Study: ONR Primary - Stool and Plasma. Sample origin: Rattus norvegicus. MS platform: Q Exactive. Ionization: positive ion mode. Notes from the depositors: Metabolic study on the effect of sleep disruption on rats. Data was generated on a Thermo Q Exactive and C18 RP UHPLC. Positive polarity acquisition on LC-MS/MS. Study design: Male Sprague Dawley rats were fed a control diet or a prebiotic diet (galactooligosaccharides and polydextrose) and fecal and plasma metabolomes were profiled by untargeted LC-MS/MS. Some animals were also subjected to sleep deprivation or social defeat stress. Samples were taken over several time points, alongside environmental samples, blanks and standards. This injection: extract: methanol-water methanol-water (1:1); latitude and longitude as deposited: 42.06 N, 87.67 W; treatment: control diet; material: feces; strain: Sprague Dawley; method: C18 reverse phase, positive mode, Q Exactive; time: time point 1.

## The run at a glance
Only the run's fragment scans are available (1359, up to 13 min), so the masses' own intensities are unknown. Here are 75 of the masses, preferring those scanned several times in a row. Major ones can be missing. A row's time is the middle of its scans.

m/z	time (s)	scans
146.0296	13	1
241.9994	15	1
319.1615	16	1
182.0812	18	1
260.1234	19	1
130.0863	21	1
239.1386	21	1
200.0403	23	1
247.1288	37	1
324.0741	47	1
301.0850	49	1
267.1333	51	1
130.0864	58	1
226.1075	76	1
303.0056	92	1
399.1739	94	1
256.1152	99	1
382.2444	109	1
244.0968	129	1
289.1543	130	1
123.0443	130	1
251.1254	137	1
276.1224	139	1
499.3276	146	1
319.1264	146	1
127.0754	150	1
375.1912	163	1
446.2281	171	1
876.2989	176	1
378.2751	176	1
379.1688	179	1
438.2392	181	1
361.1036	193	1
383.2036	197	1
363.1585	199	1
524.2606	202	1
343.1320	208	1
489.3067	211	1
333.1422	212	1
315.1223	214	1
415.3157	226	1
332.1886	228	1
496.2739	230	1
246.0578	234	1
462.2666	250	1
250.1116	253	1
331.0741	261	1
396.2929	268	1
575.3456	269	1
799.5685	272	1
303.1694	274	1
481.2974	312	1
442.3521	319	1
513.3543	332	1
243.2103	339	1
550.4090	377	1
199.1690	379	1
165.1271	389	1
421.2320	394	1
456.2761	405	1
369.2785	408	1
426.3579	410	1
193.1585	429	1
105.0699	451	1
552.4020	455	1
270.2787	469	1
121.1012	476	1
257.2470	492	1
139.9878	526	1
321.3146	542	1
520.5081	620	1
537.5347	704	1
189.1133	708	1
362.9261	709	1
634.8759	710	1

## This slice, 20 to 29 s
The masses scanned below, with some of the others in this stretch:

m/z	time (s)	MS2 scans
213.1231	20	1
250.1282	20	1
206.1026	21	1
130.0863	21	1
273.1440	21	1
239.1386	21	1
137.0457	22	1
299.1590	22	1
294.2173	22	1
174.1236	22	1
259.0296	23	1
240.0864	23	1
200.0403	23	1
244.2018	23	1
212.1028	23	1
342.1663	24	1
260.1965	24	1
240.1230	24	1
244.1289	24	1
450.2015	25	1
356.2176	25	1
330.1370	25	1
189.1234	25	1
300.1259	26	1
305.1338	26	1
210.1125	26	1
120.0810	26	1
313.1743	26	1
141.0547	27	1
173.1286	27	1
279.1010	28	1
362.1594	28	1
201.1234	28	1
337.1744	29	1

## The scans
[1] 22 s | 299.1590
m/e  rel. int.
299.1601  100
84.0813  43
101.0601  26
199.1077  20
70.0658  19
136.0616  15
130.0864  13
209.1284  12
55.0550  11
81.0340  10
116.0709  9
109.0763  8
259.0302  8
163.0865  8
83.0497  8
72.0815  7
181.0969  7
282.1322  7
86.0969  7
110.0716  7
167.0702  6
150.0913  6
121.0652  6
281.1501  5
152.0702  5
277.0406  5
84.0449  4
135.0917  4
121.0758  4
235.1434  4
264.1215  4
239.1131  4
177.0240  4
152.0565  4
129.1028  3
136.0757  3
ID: Ion C14H23N2O5+; neutral C14H22N2O5, RDBE 5; structure open.
Fragment ions:
299.1601 precursor
281.1501 C14H21N2O4+ (H2O lost)
209.1284 C11H17N2O2+ (C3H6O3 lost)
199.1077 C9H15N2O3+ (C5H8O2 lost)
181.0969 C9H13N2O2+ (C5H10O3 lost)
167.0702 C9H11O3+ (C5H12N2O2 lost)
163.0865 C9H11N2O+ (C5H12O4 lost)
152.0702 C8H10NO2+ (C6H13NO3 lost)
152.0565 C4H10NO5+ (C10H13N lost)
150.0913 C9H12NO+ (C5H11NO4 lost)
136.0757 C8H10NO+ (C6H13NO4 lost)
136.0616 C4H10NO4+ (C10H13NO lost)
135.0917 C8H11N2+ (C6H12O5 lost)
130.0864 C6H12NO2+ (C8H11NO3 lost)
129.1028 C6H13N2O+ (C8H10O4 lost)
121.0758 C7H9N2+ (C7H14O5 lost)
121.0652 C8H9O+ (C6H14N2O4 lost)
116.0709 C5H10NO2+ (C9H13NO3 lost)
109.0763 C6H9N2+ (C8H14O5 lost)
101.0601 C5H9O2+ (C9H14N2O3 lost)
86.0969 C5H12N+
84.0813 C5H10N+
84.0449 C4H6NO+
83.0497 C5H7O+
81.0340 C5H5O+
72.0815 C4H10N+
70.0658 C4H8N+
55.0550 C4H7+

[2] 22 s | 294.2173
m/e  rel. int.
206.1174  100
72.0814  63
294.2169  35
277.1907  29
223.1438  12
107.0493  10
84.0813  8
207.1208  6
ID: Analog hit: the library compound | NCCCCNCCCNC(=O)C=Cc1ccccc1 | [M+H]+ | delta +18.0106 | +H2O. Ion formula C16H28N3O2+. Probably water added: a hydrated form, or a less dehydrated ion of the same compound; the site is not known. Treat the relationship as a lead only.
Fragment ions:
294.2169 precursor
277.1907 C16H25N2O2+ (NH3 lost)
223.1438 C12H19N2O2+ (C4H9N lost)
206.1174 C12H16NO2+ (C4H12N2 lost)
72.0814 C4H10N+

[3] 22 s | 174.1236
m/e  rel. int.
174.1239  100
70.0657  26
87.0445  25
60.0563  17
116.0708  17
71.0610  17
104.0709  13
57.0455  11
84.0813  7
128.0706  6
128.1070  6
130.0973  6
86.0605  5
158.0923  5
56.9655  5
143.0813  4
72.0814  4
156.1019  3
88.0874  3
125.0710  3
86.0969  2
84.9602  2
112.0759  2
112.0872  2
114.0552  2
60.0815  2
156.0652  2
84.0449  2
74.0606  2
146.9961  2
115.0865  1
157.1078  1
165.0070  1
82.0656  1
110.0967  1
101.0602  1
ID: Ion C7H16N3O2+, likely [M+H]+ of C7H15N3O2; structure open. Confidence 0.92. Class: Carboxylic acids and derivatives.
Ranked candidates for C7H15N3O2 [M+H]+:
0.21 CN=C(NC)NCCCC(=O)O (in silico)
0.79 not listed
Fragment ions:
174.1239 precursor
158.0923 C6H12N3O2+ (CH4 lost)
143.0813 C6H11N2O2+ (CH5N lost)
130.0973 C5H12N3O+ (C2H4O lost)
128.0706 C6H10NO2+ (CH6N2 lost)
125.0710 C6H9N2O+
116.0708 C5H10NO2+ (C2H6N2 lost)
115.0865 C5H11N2O+ (C2H5NO lost)
114.0552 C5H8NO2+ (C2H8N2 lost)
112.0872 C5H10N3+ (C2H6O2 lost)
112.0759 C6H10NO+ (CH6N2O lost)
104.0709 C4H10NO2+ (C3H6N2 lost)
101.0602 C5H9O2+ (C2H7N3 lost)
88.0874 C3H10N3+ (C4H6O2 lost)
87.0445 C4H7O2+ (C3H9N3 lost)
86.0969 C5H12N+ (C2H4N2O2 lost)
86.0605 C4H8NO+ (C3H8N2O lost)
84.0813 C5H10N+ (C2H6N2O2 lost)
84.0449 C4H6NO+ (C3H10N2O lost)
82.0656 C5H8N+ (C2H8N2O2 lost)
74.0606 C3H8NO+ (C4H8N2O lost)
72.0814 C4H10N+ (C3H6N2O2 lost)
71.0610 C3H7N2+ (C4H9NO2 lost)
70.0657 C4H8N+ (C3H8N2O2 lost)
60.0815 C3H10N+ (C4H6N2O2 lost)
57.0455 C2H5N2+ (C5H11NO2 lost)

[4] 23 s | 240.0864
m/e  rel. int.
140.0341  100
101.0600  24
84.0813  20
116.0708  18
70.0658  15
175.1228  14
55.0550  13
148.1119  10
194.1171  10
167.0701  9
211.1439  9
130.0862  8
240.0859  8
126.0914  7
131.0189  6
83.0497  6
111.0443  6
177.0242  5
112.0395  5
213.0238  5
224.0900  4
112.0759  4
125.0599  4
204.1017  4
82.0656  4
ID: Ion C11H14NO5+, likely [M+H]+ of C11H13NO5; structure open. Confidence 0.92.
Fragment ions:
240.0859 precursor
167.0701 C9H11O3+ (C2H3NO2 lost)
140.0341 C6H6NO3+ (C5H8O2 lost)
126.0914 C7H12NO+ (C4H2O4 lost)
125.0599 C7H9O2+ (C4H5NO3 lost)
116.0708 C5H10NO2+ (C6H4O3 lost)
112.0759 C6H10NO+ (C5H4O4 lost)
112.0395 C5H6NO2+ (C6H8O3 lost)
111.0443 C6H7O2+ (C5H7NO3 lost)
101.0600 C5H9O2+ (C6H5NO3 lost)
84.0813 C5H10N+ (C6H4O5 lost)
83.0497 C5H7O+ (C6H7NO4 lost)
82.0656 C5H8N+ (C6H6O5 lost)
70.0658 C4H8N+ (C7H6O5 lost)
55.0550 C4H7+ (C7H7NO5 lost)

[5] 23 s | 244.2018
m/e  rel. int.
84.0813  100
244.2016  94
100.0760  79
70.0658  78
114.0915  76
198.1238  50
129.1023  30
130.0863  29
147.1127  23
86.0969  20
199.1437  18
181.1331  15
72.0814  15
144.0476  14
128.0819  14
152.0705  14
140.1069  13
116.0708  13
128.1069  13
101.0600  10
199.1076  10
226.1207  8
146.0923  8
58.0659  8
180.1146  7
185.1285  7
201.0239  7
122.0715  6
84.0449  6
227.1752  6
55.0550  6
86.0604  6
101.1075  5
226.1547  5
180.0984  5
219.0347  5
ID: The ion is C12H26N3O2+. Confidence 0.99.
Fragment ions:
244.2016 precursor
227.1752 C12H23N2O2+ (NH3 lost)
199.1437 C10H19N2O2+ (C2H7N lost)
185.1285 C9H17N2O2+ (C3H9N lost)
181.1331 C10H17N2O+
147.1127 C6H15N2O2+ (C6H11N lost)
146.0923 C5H12N3O2+ (C7H14 lost)
140.1069 C8H14NO+ (C4H12N2O lost)
130.0863 C6H12NO2+ (C6H14N2 lost)
129.1023 C6H13N2O+ (C6H13NO lost)
128.1069 C7H14NO+ (C5H12N2O lost)
128.0819 C5H10N3O+ (C7H16O lost)
122.0715 C6H8N3+
116.0708 C5H10NO2+ (C7H16N2 lost)
114.0915 C6H12NO+ (C6H14N2O lost)
101.1075 C5H13N2+ (C7H13NO2 lost)
101.0600 C5H9O2+ (C7H17N3 lost)
100.0760 C5H10NO+ (C7H16N2O lost)
86.0969 C5H12N+ (C7H14N2O2 lost)
86.0604 C4H8NO+ (C8H18N2O lost)
84.0813 C5H10N+ (C7H16N2O2 lost)
84.0449 C4H6NO+ (C8H20N2O lost)
72.0814 C4H10N+ (C8H16N2O2 lost)
70.0658 C4H8N+ (C8H18N2O2 lost)
58.0659 C3H8N+ (C9H18N2O2 lost)
55.0550 C4H7+ (C8H19N3O2 lost)

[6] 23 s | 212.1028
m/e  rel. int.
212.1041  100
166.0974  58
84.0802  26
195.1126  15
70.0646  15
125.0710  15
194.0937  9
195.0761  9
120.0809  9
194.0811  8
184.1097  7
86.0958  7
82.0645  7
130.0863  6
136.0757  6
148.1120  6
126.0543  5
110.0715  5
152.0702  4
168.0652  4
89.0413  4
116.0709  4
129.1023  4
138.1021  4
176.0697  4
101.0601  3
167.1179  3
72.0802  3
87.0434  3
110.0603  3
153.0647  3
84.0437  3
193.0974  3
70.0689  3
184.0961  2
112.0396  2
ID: The ion is C9H14N3O3+. Confidence 0.99. Class: Carboxylic acids and derivatives.
Fragment ions:
212.1041 precursor
195.0761 C9H11N2O3+ (NH3 lost)
168.0652 C8H10NO3+ (CH4N2 lost)
166.0974 C8H12N3O+ (CH2O2 lost)
152.0702 C8H10NO2+ (CH4N2O lost)
138.1021 C7H12N3+ (C2H2O3 lost)
136.0757 C8H10NO+ (CH4N2O2 lost)
130.0863 C6H12NO2+ (C3H2N2O lost)
129.1023 C6H13N2O+ (C3HNO2 lost)
126.0543 C6H8NO2+ (C3H6N2O lost)
125.0710 C6H9N2O+ (C3H5NO2 lost)
120.0809 C8H10N+ (CH4N2O3 lost)
116.0709 C5H10NO2+ (C4H4N2O lost)
112.0396 C5H6NO2+ (C4H8N2O lost)
110.0715 C5H8N3+ (C4H6O3 lost)
110.0603 C6H8NO+ (C3H6N2O2 lost)
101.0601 C5H9O2+ (C4H5N3O lost)
87.0434 C4H7O2+ (C5H7N3O lost)
86.0958 C5H12N+ (C4H2N2O3 lost)
84.0802 C5H10N+ (C4H4N2O3 lost)
84.0437 C4H6NO+ (C5H8N2O2 lost)
82.0645 C5H8N+ (C4H6N2O3 lost)
72.0802 C4H10N+ (C5H4N2O3 lost)
70.0646 C4H8N+ (C5H6N2O3 lost)

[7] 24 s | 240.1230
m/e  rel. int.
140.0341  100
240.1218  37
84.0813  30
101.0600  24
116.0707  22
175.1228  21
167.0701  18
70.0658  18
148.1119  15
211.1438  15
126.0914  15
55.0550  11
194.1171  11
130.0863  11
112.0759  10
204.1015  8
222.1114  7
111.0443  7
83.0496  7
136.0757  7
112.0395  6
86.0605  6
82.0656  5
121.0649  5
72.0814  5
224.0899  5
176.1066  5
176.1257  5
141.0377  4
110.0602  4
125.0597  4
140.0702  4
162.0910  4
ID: The ion is C12H18NO4+. Confidence 0.98.
Ranked candidates for C12H17NO4 [M+H]+:
0.14 O=C(O)C1(NCc2ccc(CO)o2)CCCC1
0.86 not listed
Fragment ions:
240.1218 precursor
204.1015 C12H14NO2+ (2 H2O lost)
194.1171 C11H16NO2+ (CH2O2 lost)
176.1066 C11H14NO+ (CH2O2 + H2O lost)
167.0701 C9H11O3+ (C3H7NO lost)
162.0910 C10H12NO+ (C2H6O3 lost)
148.1119 C10H14N+ (C2H4O4 lost)
140.0702 C7H10NO2+ (C5H8O2 lost)
140.0341 C6H6NO3+ (C6H12O lost)
136.0757 C8H10NO+ (C4H8O3 lost)
130.0863 C6H12NO2+ (C6H6O2 lost)
126.0914 C7H12NO+ (C5H6O3 lost)
125.0597 C7H9O2+ (C5H9NO2 lost)
121.0649 C8H9O+ (C4H9NO3 lost)
116.0707 C5H10NO2+ (C7H8O2 lost)
112.0759 C6H10NO+ (C6H8O3 lost)
112.0395 C5H6NO2+ (C7H12O2 lost)
111.0443 C6H7O2+ (C6H11NO2 lost)
110.0602 C6H8NO+ (C6H10O3 lost)
101.0600 C5H9O2+ (C7H9NO2 lost)
86.0605 C4H8NO+ (C8H10O3 lost)
84.0813 C5H10N+ (C7H8O4 lost)
83.0496 C5H7O+ (C7H11NO3 lost)
82.0656 C5H8N+ (C7H10O4 lost)
72.0814 C4H10N+ (C8H8O4 lost)
70.0658 C4H8N+ (C8H10O4 lost)
55.0550 C4H7+ (C8H11NO4 lost)

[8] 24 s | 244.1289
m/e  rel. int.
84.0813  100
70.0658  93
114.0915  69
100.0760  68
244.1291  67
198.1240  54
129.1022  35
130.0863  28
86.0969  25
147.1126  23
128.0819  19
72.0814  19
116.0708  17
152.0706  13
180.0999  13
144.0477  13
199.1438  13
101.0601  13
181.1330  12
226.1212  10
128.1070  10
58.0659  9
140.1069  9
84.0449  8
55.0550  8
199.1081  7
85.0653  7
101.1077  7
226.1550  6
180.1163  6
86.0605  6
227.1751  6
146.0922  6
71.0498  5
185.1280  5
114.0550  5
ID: The ion is C10H18N3O4+. Confidence 0.96.
Fragment ions:
244.1291 precursor
199.1081 C9H15N2O3+ (CH3NO lost)
198.1240 C9H16N3O2+ (CH2O2 lost)
185.1280 C9H17N2O2+ (CHNO2 lost)
152.0706 C8H10NO2+ (C2H8N2O2 lost)
147.1126 C6H15N2O2+ (C4H3NO2 lost)
146.0922 C5H12N3O2+ (C5H6O2 lost)
140.1069 C8H14NO+ (C2H4N2O3 lost)
130.0863 C6H12NO2+ (C4H6N2O2 lost)
129.1022 C6H13N2O+ (C4H5NO3 lost)
128.1070 C7H14NO+ (C3H4N2O3 lost)
128.0819 C5H10N3O+ (C5H8O3 lost)
116.0708 C5H10NO2+ (C5H8N2O2 lost)
114.0915 C6H12NO+ (C4H6N2O3 lost)
114.0550 C5H8NO2+ (C5H10N2O2 lost)
101.1077 C5H13N2+ (C5H5NO4 lost)
101.0601 C5H9O2+ (C5H9N3O2 lost)
100.0760 C5H10NO+ (C5H8N2O3 lost)
86.0969 C5H12N+ (C5H6N2O4 lost)
86.0605 C4H8NO+ (C6H10N2O3 lost)
85.0653 C5H9O+ (C5H9N3O3 lost)
84.0813 C5H10N+ (C5H8N2O4 lost)
84.0449 C4H6NO+ (C6H12N2O3 lost)
72.0814 C4H10N+ (C6H8N2O4 lost)
71.0498 C4H7O+ (C6H11N3O3 lost)
70.0658 C4H8N+ (C6H10N2O4 lost)
58.0659 C3H8N+ (C7H10N2O4 lost)
55.0550 C4H7+ (C6H11N3O4 lost)

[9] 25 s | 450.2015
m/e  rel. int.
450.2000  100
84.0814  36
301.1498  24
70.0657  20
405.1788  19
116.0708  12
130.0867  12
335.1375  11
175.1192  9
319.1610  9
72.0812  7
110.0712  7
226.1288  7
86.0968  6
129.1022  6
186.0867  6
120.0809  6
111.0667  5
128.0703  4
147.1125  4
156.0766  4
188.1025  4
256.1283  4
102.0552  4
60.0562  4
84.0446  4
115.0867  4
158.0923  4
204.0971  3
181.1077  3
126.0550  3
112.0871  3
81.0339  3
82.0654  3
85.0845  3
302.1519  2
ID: Low-mass fragments fit 158.0923 C6H12N3O2+, 156.0766 C6H10N3O2+, 147.1125 C6H15N2O2+, 130.0867 C6H12NO2+, 129.1022 C6H13N2O+, 126.0550 C6H8NO2+, 120.0809 C8H10N+, 116.0708 C5H10NO2+, 115.0867 C5H11N2O+, 112.0871 C5H10N3+, 111.0667 C4H7N4+, 110.0712 C5H8N3+, 102.0552 C4H8NO2+, 86.0968 C5H12N+, 84.0814 C5H10N+, 84.0446 C4H6NO+, 82.0654 C5H8N+, 81.0339 C5H5O+, 72.0812 C4H10N+, 70.0657 C4H8N+. Often a marker: 120.0809 (phenylalanine immonium), 110.0712 (histidine immonium), 86.0968 (leucine or isoleucine immonium); isomers are possible.

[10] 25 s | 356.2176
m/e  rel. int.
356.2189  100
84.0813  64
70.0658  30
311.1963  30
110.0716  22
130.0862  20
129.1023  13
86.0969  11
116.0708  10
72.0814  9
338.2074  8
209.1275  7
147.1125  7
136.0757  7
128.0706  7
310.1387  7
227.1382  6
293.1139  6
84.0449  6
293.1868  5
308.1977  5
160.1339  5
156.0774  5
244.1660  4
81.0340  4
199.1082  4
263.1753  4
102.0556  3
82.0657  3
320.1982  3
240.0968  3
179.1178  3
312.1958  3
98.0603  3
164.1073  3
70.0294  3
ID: Ion C17H30N3O5+, likely [M+H]+ of C17H29N3O5; structure open. Confidence 0.77.
Fragment ions:
356.2189 precursor
338.2074 C17H28N3O4+ (H2O lost)
320.1982 C17H26N3O3+ (2 H2O lost)
311.1963 C16H27N2O4+ (CH3NO lost)
308.1977 C16H26N3O3+ (CH4O2 lost)
293.1868 C16H25N2O3+ (CH5NO2 lost)
263.1753 C15H23N2O2+ (C2H7NO3 lost)
244.1660 C11H22N3O3+ (C6H8O2 lost)
199.1082 C9H15N2O3+ (C8H15NO2 lost)
179.1178 C10H15N2O+ (C7H15NO4 lost)
164.1073 C10H14NO+ (C7H16N2O4 lost)
160.1339 C8H18NO2+ (C9H12N2O3 lost)
156.0774 C6H10N3O2+
147.1125 C6H15N2O2+
136.0757 C8H10NO+
130.0862 C6H12NO2+
129.1023 C6H13N2O+
128.0706 C6H10NO2+
116.0708 C5H10NO2+
110.0716 C5H8N3+
102.0556 C4H8NO2+
98.0603 C5H8NO+
86.0969 C5H12N+
84.0813 C5H10N+
84.0449 C4H6NO+
82.0657 C5H8N+
81.0340 C5H5O+
72.0814 C4H10N+
70.0658 C4H8N+
70.0294 C3H4NO+

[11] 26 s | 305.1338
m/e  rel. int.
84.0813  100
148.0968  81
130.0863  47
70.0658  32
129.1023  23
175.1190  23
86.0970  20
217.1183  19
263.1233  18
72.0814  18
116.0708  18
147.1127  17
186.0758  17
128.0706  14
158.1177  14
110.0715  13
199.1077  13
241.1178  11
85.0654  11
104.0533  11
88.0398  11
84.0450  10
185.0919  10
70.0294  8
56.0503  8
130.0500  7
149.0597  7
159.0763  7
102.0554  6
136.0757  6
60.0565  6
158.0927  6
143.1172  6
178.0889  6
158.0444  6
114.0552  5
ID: Ion C12H21N2O7+, likely [M+H]+ of C12H20N2O7; structure open. Confidence 0.93.
Fragment ions:
263.1233 C10H19N2O6+ (C2H2O lost)
241.1178 C11H17N2O4+ (CH2O2 + H2O lost)
217.1183 C9H17N2O4+ (C3H4O3 lost)
199.1077 C9H15N2O3+ (C3H6O4 lost)
186.0758 C8H12NO4+ (C4H9NO3 lost)
185.0919 C8H13N2O3+ (C4H8O4 lost)
159.0763 C6H11N2O3+ (C6H10O4 lost)
158.1177 C8H16NO2+ (C4H5NO5 lost)
158.0444 C6H8NO4+ (C6H13NO3 lost)
149.0597 C9H9O2+
148.0968 C6H14NO3+ (C6H7NO4 lost)
147.1127 C6H15N2O2+ (C6H6O5 lost)
143.1172 C7H15N2O+ (C5H6O6 lost)
136.0757 C8H10NO+ (C4H11NO6 lost)
130.0863 C6H12NO2+ (C6H9NO5 lost)
130.0500 C5H8NO3+ (C7H13NO4 lost)
129.1023 C6H13N2O+ (C6H8O6 lost)
128.0706 C6H10NO2+ (C6H11NO5 lost)
116.0708 C5H10NO2+ (C7H11NO5 lost)
114.0552 C5H8NO2+ (C7H13NO5 lost)
102.0554 C4H8NO2+
88.0398 C3H6NO2+
86.0970 C5H12N+
85.0654 C5H9O+
84.0813 C5H10N+
84.0450 C4H6NO+
72.0814 C4H10N+
70.0658 C4H8N+
70.0294 C3H4NO+
56.0503 C3H6N+

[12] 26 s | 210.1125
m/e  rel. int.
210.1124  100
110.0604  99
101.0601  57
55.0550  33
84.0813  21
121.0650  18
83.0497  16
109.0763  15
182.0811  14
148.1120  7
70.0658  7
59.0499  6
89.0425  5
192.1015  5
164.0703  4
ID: The ion is C11H16NO3+. Confidence 0.99.
Ranked candidates for C11H15NO3 [M+H]+:
0.06 5-(4-methyl-2-oxo-1-pyridinyl)pentanoic acid, Cc1ccn(CCCCC(=O)O)c(=O)c1
0.04 5-(3-methyl-2-oxo-1-pyridinyl)pentanoic acid, Cc1cccn(CCCCC(=O)O)c1=O
0.90 not listed
Fragment ions:
210.1124 precursor
192.1015 C11H14NO2+ (H2O lost)
182.0811 C9H12NO3+ (C2H4 lost)
164.0703 C9H10NO2+ (C2H6O lost)
148.1120 C10H14N+ (CH2O3 lost)
121.0650 C8H9O+ (C3H7NO2 lost)
110.0604 C6H8NO+ (C5H8O2 lost)
101.0601 C5H9O2+ (C6H7NO lost)
84.0813 C5H10N+ (C6H6O3 lost)
83.0497 C5H7O+ (C6H9NO2 lost)
70.0658 C4H8N+ (C7H8O3 lost)
59.0499 C3H7O+ (C8H9NO2 lost)
55.0550 C4H7+ (C7H9NO3 lost)

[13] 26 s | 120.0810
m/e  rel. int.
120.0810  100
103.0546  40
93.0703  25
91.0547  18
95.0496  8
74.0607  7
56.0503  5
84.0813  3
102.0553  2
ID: The ion is C8H10N+. Confidence 1.00.
Fragment ions:
120.0810 precursor
103.0546 C8H7+ (NH3 lost)
93.0703 C7H9+ (HCN lost)
91.0547 C7H7+ (CH3N lost)
56.0503 C3H6N+ (C5H4 lost)

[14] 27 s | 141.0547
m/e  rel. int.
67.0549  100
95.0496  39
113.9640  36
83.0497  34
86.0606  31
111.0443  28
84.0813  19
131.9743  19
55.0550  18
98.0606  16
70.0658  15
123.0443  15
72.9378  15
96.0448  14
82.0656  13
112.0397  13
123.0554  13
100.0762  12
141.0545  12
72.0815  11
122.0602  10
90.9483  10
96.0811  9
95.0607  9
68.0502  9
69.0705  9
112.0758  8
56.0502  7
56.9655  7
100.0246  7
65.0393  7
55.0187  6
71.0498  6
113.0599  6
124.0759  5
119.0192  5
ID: Precursor loses CH2O to 111.0443, CH2O2 to 95.0496, C2H2O3 to 67.0549, C3H2O3 to 55.0550. Low-mass fragments fit 123.0443 C7H7O2+, 113.0599 C6H9O2+, 112.0397 C5H6NO2+, 111.0443 C6H7O2+, 96.0448 C5H6NO+, 95.0607 C5H7N2+, 95.0496 C6H7O+, 83.0497 C5H7O+, 71.0498 C4H7O+, 69.0705 C5H9+, 68.0502 C4H6N+, 67.0549 C5H7+, 65.0393 C5H5+.

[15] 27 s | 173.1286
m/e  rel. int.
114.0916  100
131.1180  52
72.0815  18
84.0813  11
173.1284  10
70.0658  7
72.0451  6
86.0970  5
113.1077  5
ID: [M+H]+, C8H16N2O2, CC(=O)NCCCCNC(C)=O, N-(4-acetamidobutyl)acetamide [level 2] No standard was run, so an isomer is possible. (Organic acids and derivatives > Carboxylic acids and derivatives).
Fragment ions:
173.1284 precursor
131.1180 C6H15N2O+ (C2H2O lost)
114.0916 C6H12NO+ (C2H5NO lost)
113.1077 C6H13N2+ (C2H4O2 lost)
86.0970 C5H12N+ (C3H5NO2 lost)
84.0813 C5H10N+ (C3H7NO2 lost)
72.0815 C4H10N+ (C4H7NO2 lost)
72.0451 C3H6NO+ (C5H11NO lost)
70.0658 C4H8N+ (C4H9NO2 lost)

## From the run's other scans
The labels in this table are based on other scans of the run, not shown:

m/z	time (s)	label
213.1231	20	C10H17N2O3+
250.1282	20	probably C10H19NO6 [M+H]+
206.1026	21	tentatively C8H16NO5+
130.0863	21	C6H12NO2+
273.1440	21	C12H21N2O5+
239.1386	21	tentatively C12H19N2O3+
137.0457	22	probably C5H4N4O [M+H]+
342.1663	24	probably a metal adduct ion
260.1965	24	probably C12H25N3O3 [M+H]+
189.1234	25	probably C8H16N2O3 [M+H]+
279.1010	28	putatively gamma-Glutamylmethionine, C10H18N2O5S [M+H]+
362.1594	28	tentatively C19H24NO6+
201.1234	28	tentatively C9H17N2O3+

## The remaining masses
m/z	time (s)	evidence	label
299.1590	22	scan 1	C14H23N2O5+
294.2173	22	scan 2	C16H28N3O2+
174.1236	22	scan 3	probably C7H15N3O2 [M+H]+
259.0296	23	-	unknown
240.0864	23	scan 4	probably C11H13NO5 [M+H]+
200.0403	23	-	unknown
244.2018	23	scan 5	C12H26N3O2+
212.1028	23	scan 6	C9H14N3O3+
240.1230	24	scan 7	C12H18NO4+
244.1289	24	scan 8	C10H18N3O4+
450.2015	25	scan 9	unknown
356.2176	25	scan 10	probably C17H29N3O5 [M+H]+
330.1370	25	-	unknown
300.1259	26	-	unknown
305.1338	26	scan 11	probably C12H20N2O7 [M+H]+
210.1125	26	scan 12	C11H16NO3+
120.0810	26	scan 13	C8H10N+
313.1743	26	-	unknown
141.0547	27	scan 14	unknown
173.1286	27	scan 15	putatively N-(4-acetamidobutyl)acetamide, C8H16N2O2 [M+H]+
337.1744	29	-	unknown